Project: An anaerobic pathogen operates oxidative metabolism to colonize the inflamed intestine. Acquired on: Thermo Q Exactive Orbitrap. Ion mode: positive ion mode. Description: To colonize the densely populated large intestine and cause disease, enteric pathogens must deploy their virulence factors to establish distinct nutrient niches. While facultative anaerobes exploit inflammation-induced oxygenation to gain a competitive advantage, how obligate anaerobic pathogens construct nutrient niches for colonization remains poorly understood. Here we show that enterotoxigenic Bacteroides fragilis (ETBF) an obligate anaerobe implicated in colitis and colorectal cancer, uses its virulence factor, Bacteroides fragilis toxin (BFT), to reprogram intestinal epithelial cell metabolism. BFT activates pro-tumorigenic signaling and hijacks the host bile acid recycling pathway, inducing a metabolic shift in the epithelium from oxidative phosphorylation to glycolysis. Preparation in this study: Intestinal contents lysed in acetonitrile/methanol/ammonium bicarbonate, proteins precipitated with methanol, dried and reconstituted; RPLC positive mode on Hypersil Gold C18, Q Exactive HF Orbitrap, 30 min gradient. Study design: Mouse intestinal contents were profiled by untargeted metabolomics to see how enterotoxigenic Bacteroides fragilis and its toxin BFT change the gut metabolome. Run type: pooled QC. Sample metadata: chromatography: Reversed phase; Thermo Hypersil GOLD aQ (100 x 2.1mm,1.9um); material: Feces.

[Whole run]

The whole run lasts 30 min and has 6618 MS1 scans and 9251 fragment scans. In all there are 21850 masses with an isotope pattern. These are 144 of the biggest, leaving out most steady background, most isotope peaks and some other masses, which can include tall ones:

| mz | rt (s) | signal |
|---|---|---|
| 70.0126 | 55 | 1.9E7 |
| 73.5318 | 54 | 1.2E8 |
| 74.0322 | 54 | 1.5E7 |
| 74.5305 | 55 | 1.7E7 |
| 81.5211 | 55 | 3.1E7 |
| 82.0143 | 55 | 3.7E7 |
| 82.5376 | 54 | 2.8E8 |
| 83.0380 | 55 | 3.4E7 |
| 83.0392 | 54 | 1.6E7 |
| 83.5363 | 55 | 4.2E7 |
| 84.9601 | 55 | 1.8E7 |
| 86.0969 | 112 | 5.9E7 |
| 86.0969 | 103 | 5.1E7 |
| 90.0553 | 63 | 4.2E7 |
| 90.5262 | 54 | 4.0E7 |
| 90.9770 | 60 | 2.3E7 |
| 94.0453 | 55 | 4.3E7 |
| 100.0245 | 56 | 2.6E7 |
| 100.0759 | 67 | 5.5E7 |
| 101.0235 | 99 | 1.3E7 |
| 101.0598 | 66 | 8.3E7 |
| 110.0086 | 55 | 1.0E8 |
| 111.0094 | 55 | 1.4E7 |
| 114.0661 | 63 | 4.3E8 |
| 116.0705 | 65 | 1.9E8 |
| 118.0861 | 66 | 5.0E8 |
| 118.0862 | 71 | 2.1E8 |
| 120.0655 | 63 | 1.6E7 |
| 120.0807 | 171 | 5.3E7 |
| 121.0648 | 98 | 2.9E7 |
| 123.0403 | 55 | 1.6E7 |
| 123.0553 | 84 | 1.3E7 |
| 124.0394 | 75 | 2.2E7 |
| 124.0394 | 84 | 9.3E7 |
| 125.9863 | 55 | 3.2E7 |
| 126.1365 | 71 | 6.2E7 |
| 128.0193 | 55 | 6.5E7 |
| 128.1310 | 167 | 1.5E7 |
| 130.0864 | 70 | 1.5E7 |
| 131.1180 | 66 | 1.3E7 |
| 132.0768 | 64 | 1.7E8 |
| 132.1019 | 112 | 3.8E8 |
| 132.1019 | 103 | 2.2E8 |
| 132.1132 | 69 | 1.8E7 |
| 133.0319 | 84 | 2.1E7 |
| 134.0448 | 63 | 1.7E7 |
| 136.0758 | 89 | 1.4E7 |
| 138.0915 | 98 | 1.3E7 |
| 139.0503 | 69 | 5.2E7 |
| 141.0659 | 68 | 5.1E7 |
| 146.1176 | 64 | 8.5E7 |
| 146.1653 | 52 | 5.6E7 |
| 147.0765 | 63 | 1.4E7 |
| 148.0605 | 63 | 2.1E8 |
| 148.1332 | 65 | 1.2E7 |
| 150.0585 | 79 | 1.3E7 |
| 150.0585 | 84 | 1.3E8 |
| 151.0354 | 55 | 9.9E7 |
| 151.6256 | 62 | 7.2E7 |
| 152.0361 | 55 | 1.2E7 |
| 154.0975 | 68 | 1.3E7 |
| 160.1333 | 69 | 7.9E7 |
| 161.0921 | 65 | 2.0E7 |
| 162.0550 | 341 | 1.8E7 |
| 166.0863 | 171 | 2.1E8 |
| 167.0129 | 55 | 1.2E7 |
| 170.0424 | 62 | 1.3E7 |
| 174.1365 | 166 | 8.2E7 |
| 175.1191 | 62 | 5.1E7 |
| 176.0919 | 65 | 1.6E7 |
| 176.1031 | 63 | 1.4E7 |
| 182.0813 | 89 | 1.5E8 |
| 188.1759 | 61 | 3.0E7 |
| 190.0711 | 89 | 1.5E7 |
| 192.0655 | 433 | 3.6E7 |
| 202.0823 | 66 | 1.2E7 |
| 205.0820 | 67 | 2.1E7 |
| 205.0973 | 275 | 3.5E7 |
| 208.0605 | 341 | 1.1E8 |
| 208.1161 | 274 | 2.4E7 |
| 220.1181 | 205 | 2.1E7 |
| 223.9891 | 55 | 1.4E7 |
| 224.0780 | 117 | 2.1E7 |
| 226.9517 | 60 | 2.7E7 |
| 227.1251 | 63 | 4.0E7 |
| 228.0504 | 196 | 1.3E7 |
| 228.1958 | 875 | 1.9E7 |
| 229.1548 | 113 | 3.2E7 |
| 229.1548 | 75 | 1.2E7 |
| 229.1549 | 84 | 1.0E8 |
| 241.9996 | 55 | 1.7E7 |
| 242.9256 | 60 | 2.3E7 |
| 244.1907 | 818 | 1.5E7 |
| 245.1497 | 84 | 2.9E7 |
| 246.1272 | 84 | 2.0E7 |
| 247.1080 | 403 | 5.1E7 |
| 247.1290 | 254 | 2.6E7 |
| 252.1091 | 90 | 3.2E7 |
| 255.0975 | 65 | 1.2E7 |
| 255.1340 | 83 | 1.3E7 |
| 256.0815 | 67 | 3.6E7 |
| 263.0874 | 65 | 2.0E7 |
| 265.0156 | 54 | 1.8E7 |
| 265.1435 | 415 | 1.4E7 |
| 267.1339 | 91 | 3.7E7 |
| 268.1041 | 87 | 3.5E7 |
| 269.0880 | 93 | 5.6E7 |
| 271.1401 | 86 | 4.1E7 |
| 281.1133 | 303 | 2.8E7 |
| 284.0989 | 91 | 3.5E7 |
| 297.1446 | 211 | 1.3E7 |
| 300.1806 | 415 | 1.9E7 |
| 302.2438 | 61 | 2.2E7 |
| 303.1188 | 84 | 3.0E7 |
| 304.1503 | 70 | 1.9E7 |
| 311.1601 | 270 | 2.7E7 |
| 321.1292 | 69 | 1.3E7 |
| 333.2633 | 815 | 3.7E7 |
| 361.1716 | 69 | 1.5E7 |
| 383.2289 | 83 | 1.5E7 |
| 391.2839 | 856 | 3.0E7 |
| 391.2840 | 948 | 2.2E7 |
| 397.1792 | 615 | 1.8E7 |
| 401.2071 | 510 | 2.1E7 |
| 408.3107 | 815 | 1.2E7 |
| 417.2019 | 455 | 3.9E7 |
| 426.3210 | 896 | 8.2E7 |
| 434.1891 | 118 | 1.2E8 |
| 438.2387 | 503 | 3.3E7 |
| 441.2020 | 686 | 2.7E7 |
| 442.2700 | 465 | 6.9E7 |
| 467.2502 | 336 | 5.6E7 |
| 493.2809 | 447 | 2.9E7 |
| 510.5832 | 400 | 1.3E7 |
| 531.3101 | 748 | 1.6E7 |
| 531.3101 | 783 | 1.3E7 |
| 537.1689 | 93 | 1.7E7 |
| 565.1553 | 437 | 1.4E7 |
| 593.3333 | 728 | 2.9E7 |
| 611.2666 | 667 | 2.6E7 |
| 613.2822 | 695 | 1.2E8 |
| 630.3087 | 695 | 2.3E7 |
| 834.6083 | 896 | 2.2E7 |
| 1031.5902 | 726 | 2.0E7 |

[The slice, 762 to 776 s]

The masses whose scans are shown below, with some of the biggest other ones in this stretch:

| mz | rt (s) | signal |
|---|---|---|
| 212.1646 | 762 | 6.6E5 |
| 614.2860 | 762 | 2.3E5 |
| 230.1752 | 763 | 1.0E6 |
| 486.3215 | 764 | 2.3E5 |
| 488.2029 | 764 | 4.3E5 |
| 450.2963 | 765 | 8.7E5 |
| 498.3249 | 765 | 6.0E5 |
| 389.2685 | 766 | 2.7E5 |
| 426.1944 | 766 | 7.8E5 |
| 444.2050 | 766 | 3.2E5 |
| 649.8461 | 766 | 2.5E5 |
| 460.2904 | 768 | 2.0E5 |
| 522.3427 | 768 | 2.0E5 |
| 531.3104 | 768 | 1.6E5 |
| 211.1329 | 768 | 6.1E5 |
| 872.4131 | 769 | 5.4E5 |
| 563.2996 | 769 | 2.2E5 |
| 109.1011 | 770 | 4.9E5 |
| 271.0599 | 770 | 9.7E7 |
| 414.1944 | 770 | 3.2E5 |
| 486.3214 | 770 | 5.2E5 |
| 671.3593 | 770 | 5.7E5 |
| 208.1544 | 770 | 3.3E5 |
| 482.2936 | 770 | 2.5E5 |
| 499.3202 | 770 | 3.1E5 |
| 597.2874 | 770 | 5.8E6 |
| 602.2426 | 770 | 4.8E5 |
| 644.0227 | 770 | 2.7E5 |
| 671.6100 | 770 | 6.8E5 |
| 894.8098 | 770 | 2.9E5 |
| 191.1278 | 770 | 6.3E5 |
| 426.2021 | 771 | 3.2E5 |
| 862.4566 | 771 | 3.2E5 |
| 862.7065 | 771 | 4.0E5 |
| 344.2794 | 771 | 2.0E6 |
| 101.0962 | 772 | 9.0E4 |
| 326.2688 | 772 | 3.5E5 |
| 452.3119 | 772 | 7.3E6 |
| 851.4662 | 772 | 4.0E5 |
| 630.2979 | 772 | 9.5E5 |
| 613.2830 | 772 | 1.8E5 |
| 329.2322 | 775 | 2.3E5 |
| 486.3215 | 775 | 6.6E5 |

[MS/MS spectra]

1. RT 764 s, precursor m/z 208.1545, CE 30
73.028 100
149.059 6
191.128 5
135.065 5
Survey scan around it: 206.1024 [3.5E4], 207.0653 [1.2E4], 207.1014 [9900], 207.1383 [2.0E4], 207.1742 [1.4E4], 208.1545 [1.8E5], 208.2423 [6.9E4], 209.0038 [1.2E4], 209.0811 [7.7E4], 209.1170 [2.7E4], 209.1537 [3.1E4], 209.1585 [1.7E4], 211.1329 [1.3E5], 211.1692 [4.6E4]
Tentatively 2-(2-butoxyethoxy)ethyl formate, CCCCOCCOCCOC=O (C9H18O4, [M+NH4]+). Class: Carboxylic acids and derivatives.
Chance of each structure for C9H18O4 [M+NH4]+: 2-(2-butoxyethoxy)ethyl formate, CCCCOCCOCCOC=O, p=67% | not listed, p=33%
Peak formulas, by exact mass: 191.128 C9H19O4+ | 135.065 C5H11O4+ | 73.028 C3H5O2+

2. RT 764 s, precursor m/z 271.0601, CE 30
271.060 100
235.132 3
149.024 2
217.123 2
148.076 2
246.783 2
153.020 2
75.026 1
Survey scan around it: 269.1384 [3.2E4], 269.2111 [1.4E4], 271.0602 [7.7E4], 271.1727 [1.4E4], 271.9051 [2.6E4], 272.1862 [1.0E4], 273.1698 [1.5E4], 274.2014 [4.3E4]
Best ion formula, uncertain: C15H11O5+.

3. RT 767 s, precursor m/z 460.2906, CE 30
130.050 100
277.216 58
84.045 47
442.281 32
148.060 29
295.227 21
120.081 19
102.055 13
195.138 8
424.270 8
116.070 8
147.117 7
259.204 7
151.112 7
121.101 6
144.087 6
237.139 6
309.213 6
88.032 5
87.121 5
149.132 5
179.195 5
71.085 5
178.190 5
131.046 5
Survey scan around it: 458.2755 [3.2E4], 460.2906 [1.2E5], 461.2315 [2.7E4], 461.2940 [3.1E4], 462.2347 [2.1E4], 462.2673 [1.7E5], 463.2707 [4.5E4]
Ion C23H42NO8+, likely [M+H]+ of C23H41NO8; structure open.
Chance of each structure for C23H41NO8 [M+H]+: O=C(O)CCCCCCCC(O)CCCCCCCCC(=O)NC(CCC(=O)O)C(=O)O (in silico), p=13% | CCCCCCCCC1OOC(CCCCCCCC(=O)NC(CCC(=O)O)C(=O)O)O1 (in silico), p=3% | not listed, p=84%
Peak formulas, by exact mass: 442.281 C23H40NO7+ | 424.270 C23H38NO6+ | 295.227 C18H31O3+ | 277.216 C18H29O2+ | 195.138 C12H19O2+ | 151.112 C10H15O+ | 149.132 C11H17+ | 148.060 C5H10NO4+ | 147.117 C11H15+ | 130.050 C5H8NO3+ | 121.101 C9H13+ | 120.081 C8H10N+ | 116.070 C5H10NO2+ | 102.055 C4H8NO2+ | 84.045 C4H6NO+ | 71.085 C5H11+

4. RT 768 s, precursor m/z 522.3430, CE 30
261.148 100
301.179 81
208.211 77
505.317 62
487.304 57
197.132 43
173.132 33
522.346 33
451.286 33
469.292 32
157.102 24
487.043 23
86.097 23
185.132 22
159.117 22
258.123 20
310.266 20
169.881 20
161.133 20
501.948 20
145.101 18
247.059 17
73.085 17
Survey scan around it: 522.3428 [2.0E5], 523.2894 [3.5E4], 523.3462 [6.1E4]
Best ion formula, uncertain: C29H48NO7+. This scan alone may not settle the call.
Peak formulas, by exact mass: 522.346 precursor | 505.317 C29H45O7+ | 487.304 C29H43O6+ | 451.286 C29H39O4+ | 310.266 C23H34+• | 301.179 C19H25O3+ | 261.148 C16H21O3+ | 247.059 C13H11O5+ | 197.132 C15H17+ | 185.132 C14H17+ | 173.132 C13H17+ | 161.133 C12H17+ | 159.117 C12H15+ | 157.102 C12H13+ | 145.101 C11H13+ | 86.097 C5H12N+

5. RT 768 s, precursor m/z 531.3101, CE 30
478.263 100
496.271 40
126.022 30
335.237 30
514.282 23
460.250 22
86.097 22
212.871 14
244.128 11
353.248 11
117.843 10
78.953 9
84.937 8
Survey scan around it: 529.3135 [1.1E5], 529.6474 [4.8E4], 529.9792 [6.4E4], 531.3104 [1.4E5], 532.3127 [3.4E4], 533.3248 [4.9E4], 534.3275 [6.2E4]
Ion C26H47N2O7S+, likely [M+NH4]+ of C26H43NO7S; structure open.
Chance of each structure for C26H43NO7S [M+NH4]+: CC(CCC(=O)NCCS(=O)(=O)O)C1CCC2C3C(=O)C(O)C4CC(O)CCC4(C)C3CCC12C (in silico), p=14% | 7-oxo-taurodeoxycholate, CC(CCC(=O)NCCS(=O)(=O)O)C1CCC2C3C(=O)CC4CC(O)CCC4(C)C3CC(O)C12C, p=14% | not listed, p=72%
Peak formulas, by exact mass: 478.263 C26H40NO5S+ | 460.250 C23H40O7S+• | 244.128 C16H20S+• | 126.022 C2H8NO3S+ | 86.097 C5H12N+

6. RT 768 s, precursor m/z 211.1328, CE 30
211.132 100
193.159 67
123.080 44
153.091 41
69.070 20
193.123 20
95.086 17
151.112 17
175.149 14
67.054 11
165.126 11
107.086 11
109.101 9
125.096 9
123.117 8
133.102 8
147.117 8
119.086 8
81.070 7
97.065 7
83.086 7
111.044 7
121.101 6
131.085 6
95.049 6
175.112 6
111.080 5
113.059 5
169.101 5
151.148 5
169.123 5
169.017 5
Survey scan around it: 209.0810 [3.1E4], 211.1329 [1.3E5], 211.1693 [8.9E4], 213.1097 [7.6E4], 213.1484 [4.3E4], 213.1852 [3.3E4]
Ion formula C12H19O3+; adduct and structure open.
Peak formulas, by exact mass: 211.132 precursor | 193.123 C12H17O2+ | 175.112 C12H15O+ | 169.123 C10H17O2+ | 153.091 C9H13O2+ | 151.112 C10H15O+ | 147.117 C11H15+ | 133.102 C10H13+ | 131.085 C10H11+ | 125.096 C8H13O+ | 123.117 C9H15+ | 123.080 C8H11O+ | 121.101 C9H13+ | 119.086 C9H11+ | 113.059 C6H9O2+ | 111.080 C7H11O+ | 111.044 C6H7O2+ | 109.101 C8H13+ | 107.086 C8H11+ | 97.065 C6H9O+ | 95.086 C7H11+ | 95.049 C6H7O+ | 83.086 C6H11+ | 81.070 C6H9+ | 69.070 C5H9+ | 67.054 C5H7+

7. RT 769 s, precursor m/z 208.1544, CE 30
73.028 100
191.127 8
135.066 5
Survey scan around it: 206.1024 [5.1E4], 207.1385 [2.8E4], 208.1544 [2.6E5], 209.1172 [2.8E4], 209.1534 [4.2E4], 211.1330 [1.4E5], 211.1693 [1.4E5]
Ion formula C9H22NO4+; adduct and structure open.
Peak formulas, by exact mass: 191.127 C9H19O4+ | 135.066 C5H11O4+ | 73.028 C3H5O2+

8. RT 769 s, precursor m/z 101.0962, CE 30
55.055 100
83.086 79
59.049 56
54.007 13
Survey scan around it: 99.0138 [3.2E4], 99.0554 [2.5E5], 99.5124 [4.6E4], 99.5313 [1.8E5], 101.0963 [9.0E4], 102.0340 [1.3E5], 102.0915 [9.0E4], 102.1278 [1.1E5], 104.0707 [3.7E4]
Ion C6H13O+, likely [M+H]+ of C6H12O; structure open.
Peak formulas, by exact mass: 83.086 C6H11+ | 59.049 C3H7O+ | 55.055 C4H7+

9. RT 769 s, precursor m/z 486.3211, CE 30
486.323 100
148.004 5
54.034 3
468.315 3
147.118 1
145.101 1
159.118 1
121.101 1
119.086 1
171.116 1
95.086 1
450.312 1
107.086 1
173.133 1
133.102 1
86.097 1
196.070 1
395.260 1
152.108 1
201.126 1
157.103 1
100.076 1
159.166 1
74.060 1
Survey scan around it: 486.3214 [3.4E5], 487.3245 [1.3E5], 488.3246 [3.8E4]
Best ion formula, uncertain: C29H44NO5+.
Chance of each structure for C29H43NO5 [M+H]+: CC1CC(=O)C2CC(O)C3C(C)(CC45OC(=O)CC3(C)C4(C)CCC34CC(C)CC(CN35)O4)C2C1, p=34% | CC(=O)OC1CCC2(C)C(=CCC3C2CCC2(C)C3CC(OC(C)=O)C2C(C)C(=O)C=C(C)N)C1, p=4% | not listed, p=62%
Peak formulas, by exact mass: 486.323 precursor | 395.260 C29H33N+• | 173.133 C13H17+ | 171.116 C13H15+ | 159.118 C12H15+ | 152.108 C9H14NO+ | 147.118 C11H15+ | 145.101 C11H13+ | 133.102 C10H13+ | 121.101 C9H13+ | 119.086 C9H11+ | 107.086 C8H11+ | 100.076 C5H10NO+ | 95.086 C7H11+ | 86.097 C5H12N+ | 74.060 C3H8NO+ | 54.034 C3H4N+

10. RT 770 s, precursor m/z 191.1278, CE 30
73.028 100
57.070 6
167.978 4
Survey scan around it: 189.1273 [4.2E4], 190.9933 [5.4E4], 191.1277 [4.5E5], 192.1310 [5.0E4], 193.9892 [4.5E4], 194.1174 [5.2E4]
Elutes with scan 1, and together they fit one molecule, C9H18O4, as [M+NH4]+ there and [M+H]+ here. The ion is then C9H19O4+.
Chance of each structure for C9H18O4 [M+H]+: 2-(2-butoxyethoxy)ethyl formate, CCCCOCCOCCOC=O, p=26% | not listed, p=74%
Peak formulas, by exact mass: 73.028 C3H5O2+ | 57.070 C4H9+

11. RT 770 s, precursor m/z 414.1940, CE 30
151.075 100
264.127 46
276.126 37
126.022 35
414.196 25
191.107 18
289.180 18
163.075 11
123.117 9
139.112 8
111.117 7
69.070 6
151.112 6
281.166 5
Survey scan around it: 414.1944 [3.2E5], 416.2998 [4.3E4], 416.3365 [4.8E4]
Ion C20H32NO6S+, likely [M+H]+ of C20H31NO6S; structure open.
Chance of each structure for C20H31NO6S [M+H]+: Cc1c(O)cc2c(c1C)OC(C)(CCCC(C)C(=O)NCCS(=O)(=O)O)CC2 (in silico), p=21% | not listed, p=79%
Peak formulas, by exact mass: 414.196 precursor | 289.180 C18H25O3+ | 276.126 C12H22NO4S+ | 264.127 C11H22NO4S+ | 191.107 C12H15O2+ | 163.075 C10H11O2+ | 151.112 C10H15O+ | 151.075 C9H11O2+ | 139.112 C9H15O+ | 126.022 C2H8NO3S+ | 123.117 C9H15+ | 111.117 C8H15+ | 69.070 C5H9+

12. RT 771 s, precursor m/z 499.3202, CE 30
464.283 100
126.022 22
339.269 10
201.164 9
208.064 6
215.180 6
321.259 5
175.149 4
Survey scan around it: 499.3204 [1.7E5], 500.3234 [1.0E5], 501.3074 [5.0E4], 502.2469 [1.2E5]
Best ion formula, uncertain: C26H47N2O5S+.
Chance of each structure: CC(CCC(=O)NCCS(=O)(=O)O)C1CCC2C3CC=C4CC(O)CCC4(C)C3CCC12C as [M+NH4]+, p=9% | CC(CCC(=O)NCCS(=O)(=O)O)C1CCC2C3C(O)CC4CC=CCC4(C)C3CCC12C as [M+NH4]+ (in silico), p=3% | CC(CCC(=O)NCCS(=O)(=O)O)C1CCC2C3C(O)CC4CC(N)CCC4(C)C3CCC12C as [M+H]+, p=3% | not listed, p=85%
Peak formulas, by exact mass: 464.283 C26H42NO4S+ | 339.269 C24H35O+ | 321.259 C24H33+ | 215.180 C16H23+ | 208.064 C7H14NO4S+ | 201.164 C15H21+ | 175.149 C13H19+ | 126.022 C2H8NO3S+

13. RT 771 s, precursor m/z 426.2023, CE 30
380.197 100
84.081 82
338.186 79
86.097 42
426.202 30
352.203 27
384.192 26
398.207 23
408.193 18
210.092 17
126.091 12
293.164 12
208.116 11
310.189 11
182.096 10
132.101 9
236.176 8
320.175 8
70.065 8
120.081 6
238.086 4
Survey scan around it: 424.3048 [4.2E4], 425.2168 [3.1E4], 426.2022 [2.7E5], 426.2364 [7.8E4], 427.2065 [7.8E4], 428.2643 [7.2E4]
Ion formula C23H28N3O5+; adduct and structure open.
Peak formulas, by exact mass: 426.202 precursor | 408.193 C23H26N3O4+ | 398.207 C22H28N3O4+ | 384.192 C21H26N3O4+ | 380.197 C22H26N3O3+ | 338.186 C20H24N3O2+ | 320.175 C20H22N3O+ | 293.164 C19H21N2O+ | 238.086 C15H12NO2+ | 236.176 C13H22N3O+ | 210.092 C14H12NO+ | 182.096 C13H12N+ | 132.101 C6H14NO2+ | 126.091 C7H12NO+ | 120.081 C8H10N+ | 86.097 C5H12N+ | 84.081 C5H10N+ | 70.065 C4H8N+

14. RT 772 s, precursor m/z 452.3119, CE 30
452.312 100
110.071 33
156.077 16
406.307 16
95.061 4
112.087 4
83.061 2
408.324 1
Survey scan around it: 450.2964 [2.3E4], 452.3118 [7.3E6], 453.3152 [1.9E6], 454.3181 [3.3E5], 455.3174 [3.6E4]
Ion C24H42N3O5+, likely [M+H]+ of C24H41N3O5; structure open. Class: Carboxylic acids and derivatives.
Chance of each structure for C24H41N3O5 [M+H]+: O=C(O)CCCCCCCCCCCCCCCCC(=O)NC(Cc1cnc[nH]1)C(=O)O (in silico), p=9% | O=C(CCCCCCCC1OC1CCCCCCCCO)NC(Cc1cnc[nH]1)C(=O)O (in silico), p=5% | not listed, p=86%
Peak formulas, by exact mass: 452.312 precursor | 408.324 C23H42N3O3+ | 406.307 C23H40N3O3+ | 156.077 C6H10N3O2+ | 112.087 C5H10N3+ | 110.071 C5H8N3+ | 95.061 C5H7N2+ | 83.061 C4H7N2+

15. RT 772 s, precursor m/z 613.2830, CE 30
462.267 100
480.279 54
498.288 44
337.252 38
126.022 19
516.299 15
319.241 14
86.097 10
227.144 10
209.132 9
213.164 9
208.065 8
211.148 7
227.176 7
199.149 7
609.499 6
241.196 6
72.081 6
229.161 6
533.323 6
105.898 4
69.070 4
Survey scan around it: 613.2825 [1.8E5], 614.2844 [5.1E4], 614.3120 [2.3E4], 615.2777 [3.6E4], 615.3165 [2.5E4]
Ion formula C26H49N2O10S2+; adduct and structure open.

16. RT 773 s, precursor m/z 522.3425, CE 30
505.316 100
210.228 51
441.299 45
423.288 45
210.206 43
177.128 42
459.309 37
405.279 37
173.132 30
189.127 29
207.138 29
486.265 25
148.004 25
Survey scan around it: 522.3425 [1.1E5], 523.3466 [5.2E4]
Best ion formula, uncertain: C29H48NO7+.
Peak formulas, by exact mass: 505.316 C29H45O7+ | 441.299 C28H41O4+ | 405.279 C28H37O2+ | 207.138 C13H19O2+ | 189.127 C13H17O+ | 177.128 C12H17O+ | 173.132 C13H17+

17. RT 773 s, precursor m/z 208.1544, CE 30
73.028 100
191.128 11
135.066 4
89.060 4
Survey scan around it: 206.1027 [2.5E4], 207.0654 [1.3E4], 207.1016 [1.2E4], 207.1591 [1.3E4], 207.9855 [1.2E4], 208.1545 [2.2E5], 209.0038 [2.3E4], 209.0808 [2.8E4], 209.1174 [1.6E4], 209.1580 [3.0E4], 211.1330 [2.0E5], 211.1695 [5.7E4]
Tentatively 2-(2-butoxyethoxy)ethyl formate, CCCCOCCOCCOC=O (C9H18O4, [M+NH4]+). Class: Carboxylic acids and derivatives.
Chance of each structure for C9H18O4 [M+NH4]+: 2-(2-butoxyethoxy)ethyl formate, CCCCOCCOCCOC=O, p=69% | not listed, p=31%
Peak formulas, by exact mass: 191.128 C9H19O4+ | 135.066 C5H11O4+ | 89.060 C4H9O2+ | 73.028 C3H5O2+

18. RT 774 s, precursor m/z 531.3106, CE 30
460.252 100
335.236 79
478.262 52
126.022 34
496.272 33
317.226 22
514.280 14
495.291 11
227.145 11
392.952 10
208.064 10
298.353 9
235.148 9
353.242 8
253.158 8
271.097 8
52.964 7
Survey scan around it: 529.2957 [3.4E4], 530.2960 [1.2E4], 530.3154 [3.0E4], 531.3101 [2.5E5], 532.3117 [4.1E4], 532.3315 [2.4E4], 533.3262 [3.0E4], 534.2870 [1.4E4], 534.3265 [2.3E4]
Ion C26H47N2O7S+, likely [M+NH4]+ of C26H43NO7S; structure open. Class: Steroids and steroid derivatives.
Peak formulas, by exact mass: 496.272 C26H42NO6S+ | 478.262 C26H40NO5S+ | 460.252 C26H38NO4S+ | 271.097 C16H15O4+ | 253.158 C10H25N2O3S+ | 208.064 C7H14NO4S+ | 126.022 C2H8NO3S+

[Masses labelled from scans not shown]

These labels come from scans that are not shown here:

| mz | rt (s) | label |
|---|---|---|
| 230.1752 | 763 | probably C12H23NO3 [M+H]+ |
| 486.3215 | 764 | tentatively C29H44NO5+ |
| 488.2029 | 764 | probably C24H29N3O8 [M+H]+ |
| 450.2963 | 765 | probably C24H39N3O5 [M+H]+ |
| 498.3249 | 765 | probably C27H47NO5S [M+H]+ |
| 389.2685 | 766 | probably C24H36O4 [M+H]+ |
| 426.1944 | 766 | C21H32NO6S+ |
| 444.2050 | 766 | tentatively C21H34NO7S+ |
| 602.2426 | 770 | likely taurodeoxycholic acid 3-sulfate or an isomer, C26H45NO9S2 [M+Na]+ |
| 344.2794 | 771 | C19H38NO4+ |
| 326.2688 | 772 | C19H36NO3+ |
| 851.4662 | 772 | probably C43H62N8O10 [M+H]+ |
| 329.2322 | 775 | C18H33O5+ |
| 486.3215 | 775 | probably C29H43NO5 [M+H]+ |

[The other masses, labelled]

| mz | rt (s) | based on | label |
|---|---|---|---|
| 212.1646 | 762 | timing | probably [M+H-H2O]+ of the molecule that gives 230.1752 (C12H23NO3) |
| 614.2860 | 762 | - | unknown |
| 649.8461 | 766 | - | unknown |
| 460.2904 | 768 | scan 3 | probably C23H41NO8 [M+H]+ |
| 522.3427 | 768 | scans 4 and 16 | tentatively C29H48NO7+ |
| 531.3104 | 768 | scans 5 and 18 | probably C26H43NO7S [M+NH4]+ |
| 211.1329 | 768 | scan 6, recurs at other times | C12H19O3+ (perhaps background, or a peak's tail) |
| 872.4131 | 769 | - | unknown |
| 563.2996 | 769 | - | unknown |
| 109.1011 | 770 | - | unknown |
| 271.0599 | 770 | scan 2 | tentatively C15H11O5+ |
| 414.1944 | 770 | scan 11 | probably C20H31NO6S [M+H]+ |
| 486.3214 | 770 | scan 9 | tentatively C29H44NO5+ |
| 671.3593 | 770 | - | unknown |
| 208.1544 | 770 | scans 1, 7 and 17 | tentatively 2-(2-butoxyethoxy)ethyl formate, C9H18O4 [M+NH4]+ |
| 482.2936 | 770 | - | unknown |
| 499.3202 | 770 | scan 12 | tentatively C26H47N2O5S+ |
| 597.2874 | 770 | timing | probably [M+NH4]+ of the molecule that gives 602.2426 (likely taurodeoxycholic acid 3-sulfate or an isomer) |
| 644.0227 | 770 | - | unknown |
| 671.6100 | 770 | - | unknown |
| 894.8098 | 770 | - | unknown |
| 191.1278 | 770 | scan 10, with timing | probably [M+H]+ of the molecule that gives 208.1544 (tentatively 2-(2-butoxyethoxy)ethyl formate) |
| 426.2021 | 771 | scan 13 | C23H28N3O5+ |
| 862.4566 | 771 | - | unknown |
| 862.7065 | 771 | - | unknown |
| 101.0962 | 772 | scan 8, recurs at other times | probably C6H12O [M+H]+ (perhaps background, or a peak's tail) |
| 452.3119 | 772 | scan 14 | probably C24H41N3O5 [M+H]+ |
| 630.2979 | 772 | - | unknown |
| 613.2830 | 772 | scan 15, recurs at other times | probably C26H49N2O10S2+ (perhaps background, or a peak's tail) |

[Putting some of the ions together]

- At 763 s, 2 masses probably come from one molecule, C12H23NO3: 230.1752 [M+H]+ and 212.1646 [M+H-H2O]+.
- At 770 s, 2 masses probably come from one molecule, likely taurodeoxycholic acid 3-sulfate or an isomer (C26H45NO9S2): 602.2426 [M+Na]+ and 597.2874 [M+NH4]+.
- At 770 s, 2 masses probably come from one molecule, tentatively 2-(2-butoxyethoxy)ethyl formate (C9H18O4): 208.1544 [M+NH4]+ and 191.1278 [M+H]+.